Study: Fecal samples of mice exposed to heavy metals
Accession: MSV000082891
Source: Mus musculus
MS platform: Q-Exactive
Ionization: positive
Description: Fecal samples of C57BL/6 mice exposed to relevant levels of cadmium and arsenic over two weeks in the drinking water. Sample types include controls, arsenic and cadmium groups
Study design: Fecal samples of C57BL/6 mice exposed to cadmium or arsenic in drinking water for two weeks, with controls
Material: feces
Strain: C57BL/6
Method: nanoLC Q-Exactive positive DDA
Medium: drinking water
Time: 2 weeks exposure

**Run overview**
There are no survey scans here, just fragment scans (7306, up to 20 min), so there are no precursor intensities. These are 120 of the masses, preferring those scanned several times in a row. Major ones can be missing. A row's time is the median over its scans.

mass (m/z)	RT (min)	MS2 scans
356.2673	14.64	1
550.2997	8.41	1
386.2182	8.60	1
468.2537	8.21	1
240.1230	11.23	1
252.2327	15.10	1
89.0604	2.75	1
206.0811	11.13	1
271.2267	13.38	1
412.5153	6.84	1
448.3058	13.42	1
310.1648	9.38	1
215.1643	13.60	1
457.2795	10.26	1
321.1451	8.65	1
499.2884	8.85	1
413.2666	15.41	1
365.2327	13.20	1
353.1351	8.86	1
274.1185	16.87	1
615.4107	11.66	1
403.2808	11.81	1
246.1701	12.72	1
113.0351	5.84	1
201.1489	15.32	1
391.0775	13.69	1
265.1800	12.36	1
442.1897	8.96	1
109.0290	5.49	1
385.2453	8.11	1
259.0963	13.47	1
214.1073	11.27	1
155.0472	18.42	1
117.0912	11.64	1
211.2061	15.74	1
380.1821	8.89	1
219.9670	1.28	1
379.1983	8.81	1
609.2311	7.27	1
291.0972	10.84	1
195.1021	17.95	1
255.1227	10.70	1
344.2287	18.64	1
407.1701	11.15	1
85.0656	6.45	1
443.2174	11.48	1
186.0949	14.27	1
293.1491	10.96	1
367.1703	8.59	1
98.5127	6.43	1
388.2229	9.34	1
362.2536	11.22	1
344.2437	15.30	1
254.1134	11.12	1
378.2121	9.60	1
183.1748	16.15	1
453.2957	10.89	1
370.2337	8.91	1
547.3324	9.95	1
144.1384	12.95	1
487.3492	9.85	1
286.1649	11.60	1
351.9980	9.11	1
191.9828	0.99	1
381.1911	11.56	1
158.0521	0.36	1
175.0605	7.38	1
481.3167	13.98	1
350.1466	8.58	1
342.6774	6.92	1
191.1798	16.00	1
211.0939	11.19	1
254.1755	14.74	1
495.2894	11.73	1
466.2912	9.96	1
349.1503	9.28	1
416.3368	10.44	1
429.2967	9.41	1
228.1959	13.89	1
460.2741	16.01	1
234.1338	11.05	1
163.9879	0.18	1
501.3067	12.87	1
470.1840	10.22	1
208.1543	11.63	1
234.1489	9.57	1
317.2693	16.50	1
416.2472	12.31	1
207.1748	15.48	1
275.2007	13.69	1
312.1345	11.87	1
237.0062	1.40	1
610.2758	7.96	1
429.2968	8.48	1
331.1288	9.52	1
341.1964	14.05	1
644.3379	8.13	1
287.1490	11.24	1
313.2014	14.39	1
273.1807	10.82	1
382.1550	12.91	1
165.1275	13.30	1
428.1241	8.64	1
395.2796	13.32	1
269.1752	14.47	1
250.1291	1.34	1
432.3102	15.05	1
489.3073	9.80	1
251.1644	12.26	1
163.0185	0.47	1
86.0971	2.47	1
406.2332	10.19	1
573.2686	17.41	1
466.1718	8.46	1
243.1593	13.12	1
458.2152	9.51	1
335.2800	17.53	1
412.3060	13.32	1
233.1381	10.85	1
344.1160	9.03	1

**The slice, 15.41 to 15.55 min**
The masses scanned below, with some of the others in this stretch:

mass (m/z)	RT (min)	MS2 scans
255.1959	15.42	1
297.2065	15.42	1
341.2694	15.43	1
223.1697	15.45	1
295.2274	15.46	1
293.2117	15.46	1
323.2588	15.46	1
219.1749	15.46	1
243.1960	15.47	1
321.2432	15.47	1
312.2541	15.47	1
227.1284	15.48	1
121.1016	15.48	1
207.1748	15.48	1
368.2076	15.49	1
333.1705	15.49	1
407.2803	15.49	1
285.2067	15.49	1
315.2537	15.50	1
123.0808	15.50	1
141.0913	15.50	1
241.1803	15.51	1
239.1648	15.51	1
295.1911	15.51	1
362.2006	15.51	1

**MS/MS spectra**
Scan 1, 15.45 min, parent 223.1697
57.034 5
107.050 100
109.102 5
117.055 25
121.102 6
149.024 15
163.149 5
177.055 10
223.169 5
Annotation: Composition C14H23O2+; not identified further. May be an in-source fragment. (p = 0.97).
Peaks:
- 57.034 C3H5O+ (C11H18O lost)
- 107.050 C7H7O+ (C7H16O lost)
- 109.102 C8H13+ (C6H10O2 lost)
- 121.102 C9H13+ (C5H10O2 lost)
- 163.149 C12H19+ (C2H4O2 lost)
- 223.169 C14H23O2+ (precursor)

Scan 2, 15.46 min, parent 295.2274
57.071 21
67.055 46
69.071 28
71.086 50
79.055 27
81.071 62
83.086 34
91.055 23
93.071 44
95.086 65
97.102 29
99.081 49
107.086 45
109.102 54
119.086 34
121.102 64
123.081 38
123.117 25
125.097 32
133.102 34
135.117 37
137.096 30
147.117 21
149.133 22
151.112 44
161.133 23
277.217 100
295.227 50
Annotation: Composition C18H31O3+; not identified further. (p = 1.00).
Peaks:
- 57.071 C4H9+
- 67.055 C5H7+
- 69.071 C5H9+
- 71.086 C5H11+
- 79.055 C6H7+
- 81.071 C6H9+
- 83.086 C6H11+
- 91.055 C7H7+
- 93.071 C7H9+
- 95.086 C7H11+
- 97.102 C7H13+ (C11H18O3 lost)
- 99.081 C6H11O+ (C12H20O2 lost)
- 107.086 C8H11+ (C10H20O3 lost)
- 109.102 C8H13+ (C10H18O3 lost)
- 119.086 C9H11+ (C9H20O3 lost)
- 121.102 C9H13+ (C9H18O3 lost)
- 123.081 C8H11O+ (C10H20O2 lost)
- 123.117 C9H15+ (C9H16O3 lost)
- 125.097 C8H13O+ (C10H18O2 lost)
- 133.102 C10H13+ (C8H18O3 lost)
- 135.117 C10H15+ (C8H16O3 lost)
- 137.096 C9H13O+ (C9H18O2 lost)
- 147.117 C11H15+ (C7H16O3 lost)
- 149.133 C11H17+ (C7H14O3 lost)
- 151.112 C10H15O+ (C8H16O2 lost)
- 161.133 C12H17+ (C6H14O3 lost)
- 277.217 C18H29O2+ (H2O lost)
- 295.227 C18H31O3+ (precursor)

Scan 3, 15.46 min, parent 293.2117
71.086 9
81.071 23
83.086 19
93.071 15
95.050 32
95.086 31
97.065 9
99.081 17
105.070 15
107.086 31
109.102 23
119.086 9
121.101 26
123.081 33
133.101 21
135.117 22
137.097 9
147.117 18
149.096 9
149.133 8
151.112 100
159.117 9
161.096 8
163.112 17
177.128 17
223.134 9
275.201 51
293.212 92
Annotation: Composition C18H29O3+; not identified further. (p = 1.00).
Peaks:
- 71.086 C5H11+
- 81.071 C6H9+
- 83.086 C6H11+
- 93.071 C7H9+
- 95.050 C6H7O+ (C12H22O2 lost)
- 95.086 C7H11+ (C11H18O3 lost)
- 97.065 C6H9O+ (C12H20O2 lost)
- 99.081 C6H11O+ (C12H18O2 lost)
- 105.070 C8H9+ (C10H20O3 lost)
- 107.086 C8H11+ (C10H18O3 lost)
- 109.102 C8H13+ (C10H16O3 lost)
- 119.086 C9H11+ (C9H18O3 lost)
- 121.101 C9H13+ (C9H16O3 lost)
- 123.081 C8H11O+ (C10H18O2 lost)
- 133.101 C10H13+ (C8H16O3 lost)
- 135.117 C10H15+ (C8H14O3 lost)
- 137.097 C9H13O+ (C9H16O2 lost)
- 147.117 C11H15+ (C7H14O3 lost)
- 149.096 C10H13O+ (C8H16O2 lost)
- 149.133 C11H17+ (C7H12O3 lost)
- 151.112 C10H15O+ (C8H14O2 lost)
- 159.117 C12H15+ (C6H14O3 lost)
- 161.096 C11H13O+ (C7H16O2 lost)
- 163.112 C11H15O+ (C7H14O2 lost)
- 177.128 C12H17O+ (C6H12O2 lost)
- 223.134 C13H19O3+ (C5H10 lost)
- 275.201 C18H27O2+ (H2O lost)
- 293.212 C18H29O3+ (precursor)

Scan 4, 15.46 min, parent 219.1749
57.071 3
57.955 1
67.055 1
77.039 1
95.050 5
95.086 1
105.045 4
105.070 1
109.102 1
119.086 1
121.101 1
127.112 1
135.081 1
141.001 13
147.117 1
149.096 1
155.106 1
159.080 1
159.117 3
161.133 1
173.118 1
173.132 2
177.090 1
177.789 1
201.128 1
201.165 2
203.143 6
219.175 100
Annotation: Composition C15H23O+; not identified further. (p = 1.00).
Peaks:
- 57.071 C4H9+ (C11H14O lost)
- 67.055 C5H7+ (C10H16O lost)
- 77.039 C6H5+ (C9H18O lost)
- 95.050 C6H7O+ (C9H16 lost)
- 95.086 C7H11+ (C8H12O lost)
- 105.070 C8H9+ (C7H14O lost)
- 109.102 C8H13+ (C7H10O lost)
- 119.086 C9H11+ (C6H12O lost)
- 121.101 C9H13+ (C6H10O lost)
- 127.112 C8H15O+ (C7H8 lost)
- 135.081 C9H11O+ (C6H12 lost)
- 147.117 C11H15+ (C4H8O lost)
- 149.096 C10H13O+ (C5H10 lost)
- 159.117 C12H15+ (C3H8O lost)
- 161.133 C12H17+ (C3H6O lost)
- 173.132 C13H17+ (C2H6O lost)
- 201.165 C15H21+ (H2O lost)
- 203.143 C14H19O+ (CH4 lost)
- 219.175 C15H23O+ (precursor)

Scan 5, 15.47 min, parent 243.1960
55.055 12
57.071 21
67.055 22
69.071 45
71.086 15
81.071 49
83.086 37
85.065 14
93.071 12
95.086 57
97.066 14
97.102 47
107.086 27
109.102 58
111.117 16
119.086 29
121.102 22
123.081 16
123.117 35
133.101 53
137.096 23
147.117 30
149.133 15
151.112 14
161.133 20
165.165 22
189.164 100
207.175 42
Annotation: Level 3: related to the [M+H]+ ion of 16-hydroxypalmitic acid, O=C(O)CCCCCCCCCCCCCCCO, with -C2H6 (-30.0470 Da). (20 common, 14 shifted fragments) That gives C14H26O3 ([M+H]+). The formula is firmer than the structure.
Peaks:
- 55.055 C4H7+ (C10H20O3 lost)
- 57.071 C4H9+ (C10H18O3 lost)
- 67.055 C5H7+ (C9H20O3 lost)
- 69.071 C5H9+ (C9H18O3 lost)
- 71.086 C5H11+ (C9H16O3 lost)
- 81.071 C6H9+ (C8H18O3 lost)
- 83.086 C6H11+ (C8H16O3 lost)
- 85.065 C5H9O+ (C9H18O2 lost)
- 93.071 C7H9+
- 95.086 C7H11+ (C7H16O3 lost)
- 97.066 C6H9O+ (C8H18O2 lost)
- 97.102 C7H13+ (C7H14O3 lost)
- 107.086 C8H11+
- 109.102 C8H13+ (C6H14O3 lost)
- 111.117 C8H15+ (C6H12O3 lost)
- 119.086 C9H11+
- 121.102 C9H13+
- 123.081 C8H11O+
- 123.117 C9H15+ (C5H12O3 lost)
- 133.101 C10H13+
- 147.117 C11H15+
- 149.133 C11H17+
- 165.165 C12H21+ (C2H6O3 lost)
- 189.164 C14H21+ (3 H2O lost)
- 207.175 C14H23O+ (2 H2O lost)

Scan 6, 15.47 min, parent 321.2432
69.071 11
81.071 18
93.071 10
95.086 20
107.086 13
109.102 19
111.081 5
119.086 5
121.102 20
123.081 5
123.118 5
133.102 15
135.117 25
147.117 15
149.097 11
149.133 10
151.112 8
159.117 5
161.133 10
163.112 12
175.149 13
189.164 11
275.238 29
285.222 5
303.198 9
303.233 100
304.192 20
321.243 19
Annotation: Composition C20H33O3+; not identified further. (p = 1.00).
Peaks:
- 69.071 C5H9+
- 81.071 C6H9+
- 93.071 C7H9+
- 95.086 C7H11+
- 107.086 C8H11+
- 109.102 C8H13+
- 111.081 C7H11O+
- 119.086 C9H11+
- 121.102 C9H13+
- 123.081 C8H11O+ (C12H22O2 lost)
- 123.118 C9H15+ (C11H18O3 lost)
- 133.102 C10H13+ (C10H20O3 lost)
- 135.117 C10H15+ (C10H18O3 lost)
- 147.117 C11H15+ (C9H18O3 lost)
- 149.097 C10H13O+ (C10H20O2 lost)
- 149.133 C11H17+ (C9H16O3 lost)
- 151.112 C10H15O+ (C10H18O2 lost)
- 159.117 C12H15+ (C8H18O3 lost)
- 161.133 C12H17+ (C8H16O3 lost)
- 163.112 C11H15O+ (C9H18O2 lost)
- 175.149 C13H19+ (C7H14O3 lost)
- 189.164 C14H21+ (C6H12O3 lost)
- 275.238 C19H31O+ (CH2O2 lost)
- 285.222 C20H29O+ (2 H2O lost)
- 303.233 C20H31O2+ (H2O lost)
- 321.243 C20H33O3+ (precursor)

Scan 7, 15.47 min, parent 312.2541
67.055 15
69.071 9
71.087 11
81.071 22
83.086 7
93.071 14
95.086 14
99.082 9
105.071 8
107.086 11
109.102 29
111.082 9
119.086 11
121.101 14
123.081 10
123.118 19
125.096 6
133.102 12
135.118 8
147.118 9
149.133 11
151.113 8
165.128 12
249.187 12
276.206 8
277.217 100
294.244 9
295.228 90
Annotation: C18H34NO3+; most likely C18H30O3 as [M+NH4]+. No structure assigned. (p = 0.72).
Peaks:
- 67.055 C5H7+
- 69.071 C5H9+
- 71.087 C5H11+
- 81.071 C6H9+
- 83.086 C6H11+
- 93.071 C7H9+
- 95.086 C7H11+
- 99.082 C6H11O+
- 105.071 C8H9+
- 107.086 C8H11+
- 109.102 C8H13+
- 111.082 C7H11O+
- 119.086 C9H11+
- 121.101 C9H13+ (C9H21NO3 lost)
- 123.081 C8H11O+ (C10H23NO2 lost)
- 123.118 C9H15+ (C9H19NO3 lost)
- 125.096 C8H13O+ (C10H21NO2 lost)
- 133.102 C10H13+
- 135.118 C10H15+ (C8H19NO3 lost)
- 147.118 C11H15+
- 149.133 C11H17+ (C7H17NO3 lost)
- 151.113 C10H15O+ (C8H19NO2 lost)
- 165.128 C11H17O+ (C7H17NO2 lost)
- 249.187 C16H25O2+
- 277.217 C18H29O2+ (H2O + NH3 lost)
- 294.244 C18H32NO2+ (H2O lost)
- 295.228 C18H31O3+ (NH3 lost)
Chance of each structure for C18H30O3 [M+NH4]+:
- 8-(5-hexylfuran-2-yl)octanoic acid, CCCCCCc1ccc(CCCCCCCC(=O)O)o1: 42%
- 5-pentyl-2-furannonanoic acid, CCCCCc1ccc(CCCCCCCCC(=O)O)o1: 4%
- none of these: 54%

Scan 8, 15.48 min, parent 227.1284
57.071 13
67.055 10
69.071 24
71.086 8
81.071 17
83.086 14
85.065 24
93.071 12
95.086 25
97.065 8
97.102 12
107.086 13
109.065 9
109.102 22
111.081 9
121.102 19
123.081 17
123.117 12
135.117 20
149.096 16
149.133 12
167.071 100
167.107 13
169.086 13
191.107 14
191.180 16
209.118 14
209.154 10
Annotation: Composition C12H19O4+; not identified further. (p = 1.00).
Peaks:
- 57.071 C4H9+ (C8H10O4 lost)
- 67.055 C5H7+ (C7H12O4 lost)
- 69.071 C5H9+ (C7H10O4 lost)
- 71.086 C5H11+ (C7H8O4 lost)
- 81.071 C6H9+ (C6H10O4 lost)
- 83.086 C6H11+ (C6H8O4 lost)
- 85.065 C5H9O+ (C7H10O3 lost)
- 93.071 C7H9+ (C5H10O4 lost)
- 95.086 C7H11+ (C5H8O4 lost)
- 97.065 C6H9O+ (C6H10O3 lost)
- 97.102 C7H13+ (C5H6O4 lost)
- 107.086 C8H11+ (C4H8O4 lost)
- 109.065 C7H9O+ (C5H10O3 lost)
- 109.102 C8H13+ (C4H6O4 lost)
- 111.081 C7H11O+ (C5H8O3 lost)
- 121.102 C9H13+ (C3H6O4 lost)
- 123.081 C8H11O+ (C4H8O3 lost)
- 123.117 C9H15+ (C3H4O4 lost)
- 135.117 C10H15+ (C2H4O4 lost)
- 149.096 C10H13O+ (C2H6O3 lost)
- 149.133 C11H17+ (CH2O4 lost)
- 167.071 C9H11O3+ (C3H8O lost)
- 167.107 C10H15O2+ (C2H4O2 lost)
- 169.086 C9H13O3+ (C3H6O lost)
- 191.107 C12H15O2+ (2 H2O lost)
- 209.118 C12H17O3+ (H2O lost)

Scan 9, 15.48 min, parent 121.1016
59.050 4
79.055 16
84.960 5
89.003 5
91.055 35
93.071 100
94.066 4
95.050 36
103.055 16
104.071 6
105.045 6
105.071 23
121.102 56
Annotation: Composition C9H13+; not identified further. (p = 1.00).
Peaks:
- 79.055 C6H7+ (C3H6 lost)
- 91.055 C7H7+ (C2H6 lost)
- 93.071 C7H9+ (C2H4 lost)
- 105.071 C8H9+ (CH4 lost)
- 121.102 C9H13+ (precursor)
Chance of each structure for C9H14O [M+H-H2O]+:
- 2-methylocta-3,5,7-trien-2-ol, C=CC=CC=CC(C)(C)O: 13%
- nona-3,5,7-trien-2-ol, CC=CC=CC=CC(C)O: 9%
- 2,6-dimethylhept-5-en-3-yn-2-ol, CC(C)=CC#CC(C)(C)O: 4%
- none of these: 74%

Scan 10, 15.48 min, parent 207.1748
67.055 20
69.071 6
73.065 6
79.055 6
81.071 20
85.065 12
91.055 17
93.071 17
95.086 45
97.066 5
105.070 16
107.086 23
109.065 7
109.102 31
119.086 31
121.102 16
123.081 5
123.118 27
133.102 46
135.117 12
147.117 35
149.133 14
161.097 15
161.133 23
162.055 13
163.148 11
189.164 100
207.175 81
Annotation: Elutes with scan 5, and the two masses fit one molecule, C14H26O3, as [M+H]+ there and [M+H-2H2O]+ here. So this ion is probably C14H23O+.
Peaks:
- 67.055 C5H7+ (C9H16O lost)
- 69.071 C5H9+ (C9H14O lost)
- 73.065 C4H9O+ (C10H14 lost)
- 79.055 C6H7+ (C8H16O lost)
- 81.071 C6H9+ (C8H14O lost)
- 85.065 C5H9O+ (C9H14 lost)
- 91.055 C7H7+ (C7H16O lost)
- 93.071 C7H9+ (C7H14O lost)
- 95.086 C7H11+ (C7H12O lost)
- 97.066 C6H9O+ (C8H14 lost)
- 105.070 C8H9+ (C6H14O lost)
- 107.086 C8H11+ (C6H12O lost)
- 109.065 C7H9O+ (C7H14 lost)
- 109.102 C8H13+ (C6H10O lost)
- 119.086 C9H11+ (C5H12O lost)
- 121.102 C9H13+ (C5H10O lost)
- 123.081 C8H11O+ (C6H12 lost)
- 123.118 C9H15+ (C5H8O lost)
- 133.102 C10H13+ (C4H10O lost)
- 135.117 C10H15+ (C4H8O lost)
- 147.117 C11H15+ (C3H8O lost)
- 149.133 C11H17+ (C3H6O lost)
- 161.133 C12H17+ (C2H6O lost)
- 163.148 C12H19+ (C2H4O lost)
- 189.164 C14H21+ (H2O lost)
- 207.175 C14H23O+ (precursor)

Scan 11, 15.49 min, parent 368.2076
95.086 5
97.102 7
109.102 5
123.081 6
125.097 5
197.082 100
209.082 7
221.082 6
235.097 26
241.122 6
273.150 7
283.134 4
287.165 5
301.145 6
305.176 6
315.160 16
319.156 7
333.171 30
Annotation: Tentative composition C19H30NO6+. (p = 0.75).
Peaks:
- 95.086 C7H11+
- 97.102 C7H13+
- 109.102 C8H13+
- 123.081 C8H11O+
- 125.097 C8H13O+
- 197.082 C10H13O4+ (C9H17NO2 lost)
- 209.082 C11H13O4+ (C8H17NO2 lost)
- 221.082 C12H13O4+ (C7H17NO2 lost)
- 235.097 C13H15O4+ (C6H15NO2 lost)
- 241.122 C16H17O2+
- 273.150 C17H21O3+
- 283.134 C18H19O3+
- 287.165 C18H23O3+
- 301.145 C18H21O4+
- 305.176 C18H25O4+ (CH5NO2 lost)
- 315.160 C19H23O4+ (2 H2O + NH3 lost)
- 319.156 C18H23O5+
- 333.171 C19H25O5+ (H2O + NH3 lost)

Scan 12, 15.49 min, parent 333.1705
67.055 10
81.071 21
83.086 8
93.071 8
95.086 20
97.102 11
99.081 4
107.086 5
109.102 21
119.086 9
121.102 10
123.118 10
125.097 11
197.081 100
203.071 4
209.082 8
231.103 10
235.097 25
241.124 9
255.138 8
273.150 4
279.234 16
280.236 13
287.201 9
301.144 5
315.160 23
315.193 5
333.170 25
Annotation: Composition C19H25O5+; not identified further. (p = 0.96).
Peaks:
- 67.055 C5H7+
- 81.071 C6H9+
- 83.086 C6H11+
- 93.071 C7H9+
- 95.086 C7H11+
- 97.102 C7H13+
- 99.081 C6H11O+
- 107.086 C8H11+
- 109.102 C8H13+
- 119.086 C9H11+
- 121.102 C9H13+
- 123.118 C9H15+
- 125.097 C8H13O+
- 197.081 C10H13O4+ (C9H12O lost)
- 203.071 C12H11O3+ (C7H14O2 lost)
- 209.082 C11H13O4+ (C8H12O lost)
- 231.103 C14H15O3+ (C5H10O2 lost)
- 235.097 C13H15O4+ (C6H10O lost)
- 241.124 C16H17O2+ (C3H8O3 lost)
- 255.138 C17H19O2+ (C2H6O3 lost)
- 273.150 C17H21O3+ (C2H4O2 lost)
- 301.144 C18H21O4+ (CH4O lost)
- 315.160 C19H23O4+ (H2O lost)
- 333.170 C19H25O5+ (precursor)

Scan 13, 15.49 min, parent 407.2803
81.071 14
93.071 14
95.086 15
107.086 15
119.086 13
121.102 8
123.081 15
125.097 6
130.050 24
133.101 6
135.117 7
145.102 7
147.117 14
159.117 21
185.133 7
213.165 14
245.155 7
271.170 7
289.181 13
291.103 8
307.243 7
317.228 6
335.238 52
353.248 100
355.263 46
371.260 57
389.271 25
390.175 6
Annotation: Composition C24H39O5+; not identified further. (p = 1.00). Likely class: Steroids and steroid derivatives.
Peaks:
- 81.071 C6H9+
- 93.071 C7H9+
- 95.086 C7H11+
- 107.086 C8H11+
- 119.086 C9H11+
- 121.102 C9H13+
- 123.081 C8H11O+
- 125.097 C8H13O+
- 133.101 C10H13+
- 135.117 C10H15+
- 145.102 C11H13+
- 147.117 C11H15+
- 159.117 C12H15+
- 185.133 C14H17+
- 213.165 C16H21+ (C8H18O5 lost)
- 245.155 C16H21O2+ (C8H18O3 lost)
- 289.181 C18H25O3+ (C6H14O2 lost)
- 307.243 C23H31+
- 317.228 C24H29+
- 335.238 C24H31O+
- 353.248 C24H33O2+ (3 H2O lost)
- 371.260 C24H35O3+ (2 H2O lost)
- 389.271 C24H37O4+ (H2O lost)

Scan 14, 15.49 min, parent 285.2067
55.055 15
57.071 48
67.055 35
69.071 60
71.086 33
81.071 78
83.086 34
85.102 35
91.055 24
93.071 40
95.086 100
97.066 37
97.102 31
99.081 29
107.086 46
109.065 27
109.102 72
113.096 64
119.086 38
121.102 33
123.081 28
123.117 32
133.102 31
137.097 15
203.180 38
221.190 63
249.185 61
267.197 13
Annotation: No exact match. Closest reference: Acaranoic acid, CCCCCCCCCCC1CC(C(=O)O)C(C)C(=O)O1 ([M+H]+ 299.2217), shifted by -14.0157 (-CH2). (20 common, 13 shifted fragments) That gives C16H28O4 ([M+H]+). Probably one CH2 fewer (demethylated form or lower homolog); the site is not known. The link is tentative.
Peaks:
- 55.055 C4H7+
- 57.071 C4H9+
- 67.055 C5H7+
- 69.071 C5H9+
- 71.086 C5H11+
- 81.071 C6H9+
- 83.086 C6H11+
- 91.055 C7H7+
- 93.071 C7H9+ (C9H20O4 lost)
- 95.086 C7H11+ (C9H18O4 lost)
- 97.102 C7H13+ (C9H16O4 lost)
- 107.086 C8H11+ (C8H18O4 lost)
- 109.065 C7H9O+ (C9H20O3 lost)
- 109.102 C8H13+ (C8H16O4 lost)
- 119.086 C9H11+
- 121.102 C9H13+ (C7H16O4 lost)
- 123.081 C8H11O+ (C8H18O3 lost)
- 123.117 C9H15+ (C7H14O4 lost)
- 133.102 C10H13+
- 137.097 C9H13O+ (C7H16O3 lost)
- 203.180 C15H23+
- 221.190 C15H25O+ (CH2O2 + H2O lost)
- 249.185 C16H25O2+ (2 H2O lost)
- 267.197 C16H27O3+ (H2O lost)

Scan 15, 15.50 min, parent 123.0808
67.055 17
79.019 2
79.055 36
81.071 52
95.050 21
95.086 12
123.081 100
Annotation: Composition C8H11O+; not identified further. (p = 1.00).
Peaks:
- 67.055 C5H7+ (C3H4O lost)
- 79.019 C5H3O+ (C3H8 lost)
- 79.055 C6H7+ (C2H4O lost)
- 81.071 C6H9+ (C2H2O lost)
- 95.050 C6H7O+ (C2H4 lost)
- 95.086 C7H11+ (CO lost)
- 123.081 C8H11O+ (precursor)

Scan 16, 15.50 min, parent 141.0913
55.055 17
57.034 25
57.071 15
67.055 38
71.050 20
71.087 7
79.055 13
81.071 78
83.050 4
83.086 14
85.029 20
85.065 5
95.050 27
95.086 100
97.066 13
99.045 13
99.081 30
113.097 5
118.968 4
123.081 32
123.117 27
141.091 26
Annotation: C8H13O2+; most likely C8H12O2 as [M+H]+. No structure assigned. (p = 0.81).
Peaks:
- 55.055 C4H7+ (C4H6O2 lost)
- 57.034 C3H5O+ (C5H8O lost)
- 57.071 C4H9+ (C4H4O2 lost)
- 67.055 C5H7+ (C3H6O2 lost)
- 71.050 C4H7O+ (C4H6O lost)
- 71.087 C5H11+ (C3H2O2 lost)
- 79.055 C6H7+ (C2H6O2 lost)
- 81.071 C6H9+ (C2H4O2 lost)
- 83.050 C5H7O+ (C3H6O lost)
- 83.086 C6H11+ (C2H2O2 lost)
- 85.029 C4H5O2+ (C4H8 lost)
- 85.065 C5H9O+ (C3H4O lost)
- 95.050 C6H7O+ (C2H6O lost)
- 95.086 C7H11+ (CH2O2 lost)
- 97.066 C6H9O+ (C2H4O lost)
- 99.045 C5H7O2+ (C3H6 lost)
- 99.081 C6H11O+ (C2H2O lost)
- 113.097 C7H13O+ (CO lost)
- 123.081 C8H11O+ (H2O lost)
- 141.091 C8H13O2+ (precursor)

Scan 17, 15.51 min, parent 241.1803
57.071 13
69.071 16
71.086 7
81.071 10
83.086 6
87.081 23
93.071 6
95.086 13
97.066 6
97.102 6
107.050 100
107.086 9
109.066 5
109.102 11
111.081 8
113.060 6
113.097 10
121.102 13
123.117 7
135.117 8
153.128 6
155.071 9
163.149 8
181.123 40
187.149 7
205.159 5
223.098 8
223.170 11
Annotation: Composition C14H25O3+; not identified further. (p = 0.93).
Peaks:
- 57.071 C4H9+ (C10H16O3 lost)
- 69.071 C5H9+ (C9H16O3 lost)
- 71.086 C5H11+ (C9H14O3 lost)
- 81.071 C6H9+ (C8H16O3 lost)
- 83.086 C6H11+ (C8H14O3 lost)
- 87.081 C5H11O+ (C9H14O2 lost)
- 93.071 C7H9+ (C7H16O3 lost)
- 95.086 C7H11+ (C7H14O3 lost)
- 97.066 C6H9O+ (C8H16O2 lost)
- 97.102 C7H13+ (C7H12O3 lost)
- 107.050 C7H7O+
- 107.086 C8H11+ (C6H14O3 lost)
- 109.066 C7H9O+ (C7H16O2 lost)
- 109.102 C8H13+ (C6H12O3 lost)
- 111.081 C7H11O+ (C7H14O2 lost)
- 113.060 C6H9O2+ (C8H16O lost)
- 113.097 C7H13O+ (C7H12O2 lost)
- 121.102 C9H13+ (C5H12O3 lost)
- 123.117 C9H15+ (C5H10O3 lost)
- 135.117 C10H15+ (C4H10O3 lost)
- 153.128 C10H17O+ (C4H8O2 lost)
- 155.071 C8H11O3+ (C6H14 lost)
- 163.149 C12H19+ (C2H6O3 lost)
- 181.123 C11H17O2+ (C3H8O lost)
- 187.149 C14H19+ (3 H2O lost)
- 205.159 C14H21O+ (2 H2O lost)
- 223.170 C14H23O2+ (H2O lost)

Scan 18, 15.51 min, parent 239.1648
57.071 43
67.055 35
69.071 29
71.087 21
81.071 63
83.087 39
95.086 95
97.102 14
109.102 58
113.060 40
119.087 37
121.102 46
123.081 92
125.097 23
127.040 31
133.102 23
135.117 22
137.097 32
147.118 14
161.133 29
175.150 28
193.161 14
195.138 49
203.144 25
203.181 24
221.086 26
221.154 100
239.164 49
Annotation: Composition C14H23O3+; not identified further. (p = 1.00).
Peaks:
- 57.071 C4H9+ (C10H14O3 lost)
- 67.055 C5H7+ (C9H16O3 lost)
- 69.071 C5H9+ (C9H14O3 lost)
- 71.087 C5H11+ (C9H12O3 lost)
- 81.071 C6H9+ (C8H14O3 lost)
- 83.087 C6H11+ (C8H12O3 lost)
- 95.086 C7H11+ (C7H12O3 lost)
- 97.102 C7H13+ (C7H10O3 lost)
- 109.102 C8H13+ (C6H10O3 lost)
- 113.060 C6H9O2+ (C8H14O lost)
- 119.087 C9H11+ (C5H12O3 lost)
- 121.102 C9H13+ (C5H10O3 lost)
- 123.081 C8H11O+ (C6H12O2 lost)
- 125.097 C8H13O+ (C6H10O2 lost)
- 127.040 C6H7O3+ (C8H16 lost)
- 133.102 C10H13+ (C4H10O3 lost)
- 135.117 C10H15+ (C4H8O3 lost)
- 137.097 C9H13O+ (C5H10O2 lost)
- 147.118 C11H15+ (C3H8O3 lost)
- 161.133 C12H17+ (C2H6O3 lost)
- 175.150 C13H19+ (CH2O2 + H2O lost)
- 193.161 C13H21O+ (CH2O2 lost)
- 195.138 C12H19O2+ (C2H4O lost)
- 203.144 C14H19O+ (2 H2O lost)
- 221.154 C14H21O2+ (H2O lost)
- 239.164 C14H23O3+ (precursor)

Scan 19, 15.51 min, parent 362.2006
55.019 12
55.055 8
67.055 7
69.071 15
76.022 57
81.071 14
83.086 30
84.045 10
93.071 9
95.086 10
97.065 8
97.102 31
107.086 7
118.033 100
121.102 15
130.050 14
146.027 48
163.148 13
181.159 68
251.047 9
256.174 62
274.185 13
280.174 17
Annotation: C17H32NO5S+; most likely C17H31NO5S as [M+H]+. No structure assigned. (p = 0.97). Likely class: Carboxylic acids and derivatives.
Peaks:
- 55.019 C3H3O+
- 55.055 C4H7+
- 67.055 C5H7+
- 69.071 C5H9+
- 76.022 C2H6NS+
- 81.071 C6H9+
- 83.086 C6H11+
- 84.045 C4H6NO+
- 93.071 C7H9+
- 95.086 C7H11+
- 97.065 C6H9O+
- 97.102 C7H13+
- 107.086 C8H11+
- 118.033 C4H8NOS+
- 121.102 C9H13+
- 130.050 C5H8NO3+
- 146.027 C5H8NO2S+
- 163.148 C12H19+ (C5H13NO5S lost)
- 181.159 C12H21O+ (C5H11NO4S lost)
- 256.174 C14H26NOS+ (C3H6O4 lost)
- 274.185 C14H28NO2S+ (C3H4O3 lost)
- 280.174 C16H26NOS+
Chance of each structure for C17H31NO5S [M+H]+:
- CCCCCCCCCC(CC(=O)O)SCC(NC(C)=O)C(=O)O (in silico): 11%
- CCCCCCCCCC(O)CC(=O)SCC(NC(C)=O)C(=O)O (in silico): 7%
- none of these: 82%

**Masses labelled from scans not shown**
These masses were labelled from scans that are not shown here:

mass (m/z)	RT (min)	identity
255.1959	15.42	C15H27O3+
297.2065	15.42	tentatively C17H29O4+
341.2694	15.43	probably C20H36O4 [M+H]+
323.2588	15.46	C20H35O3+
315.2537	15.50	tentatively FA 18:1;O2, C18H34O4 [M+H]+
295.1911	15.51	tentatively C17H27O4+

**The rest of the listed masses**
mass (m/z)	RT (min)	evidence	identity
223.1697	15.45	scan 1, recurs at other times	C14H23O2+ (perhaps background, or a peak's tail)
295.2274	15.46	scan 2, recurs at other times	C18H31O3+ (perhaps background, or a peak's tail)
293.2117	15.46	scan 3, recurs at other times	C18H29O3+ (perhaps background, or a peak's tail)
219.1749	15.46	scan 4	C15H23O+
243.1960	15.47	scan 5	probably C14H26O3 [M+H]+
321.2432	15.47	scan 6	C20H33O3+
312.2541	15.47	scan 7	probably C18H30O3 [M+NH4]+
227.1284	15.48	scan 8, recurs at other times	C12H19O4+ (perhaps background, or a peak's tail)
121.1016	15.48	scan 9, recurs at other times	C9H13+ (perhaps background, or a peak's tail)
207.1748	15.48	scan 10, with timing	probably [M+H-2H2O]+ of the molecule that gives 243.1960 (C14H26O3)
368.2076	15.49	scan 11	tentatively C19H30NO6+
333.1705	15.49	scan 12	C19H25O5+
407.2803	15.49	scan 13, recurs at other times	C24H39O5+ (perhaps background, or a peak's tail)
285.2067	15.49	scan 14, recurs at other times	probably C16H28O4 [M+H]+ (perhaps background, or a peak's tail)
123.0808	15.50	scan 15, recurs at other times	C8H11O+ (perhaps background, or a peak's tail)
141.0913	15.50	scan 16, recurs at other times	probably C8H12O2 [M+H]+ (perhaps background, or a peak's tail)
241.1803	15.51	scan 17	C14H25O3+
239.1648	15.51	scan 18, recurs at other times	C14H23O3+ (perhaps background, or a peak's tail)
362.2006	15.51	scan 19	probably C17H31NO5S [M+H]+

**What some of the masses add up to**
- At 15.47 min, 2 masses probably come from one molecule, C14H26O3: 243.1960 [M+H]+ and 207.1748 [M+H-2H2O]+.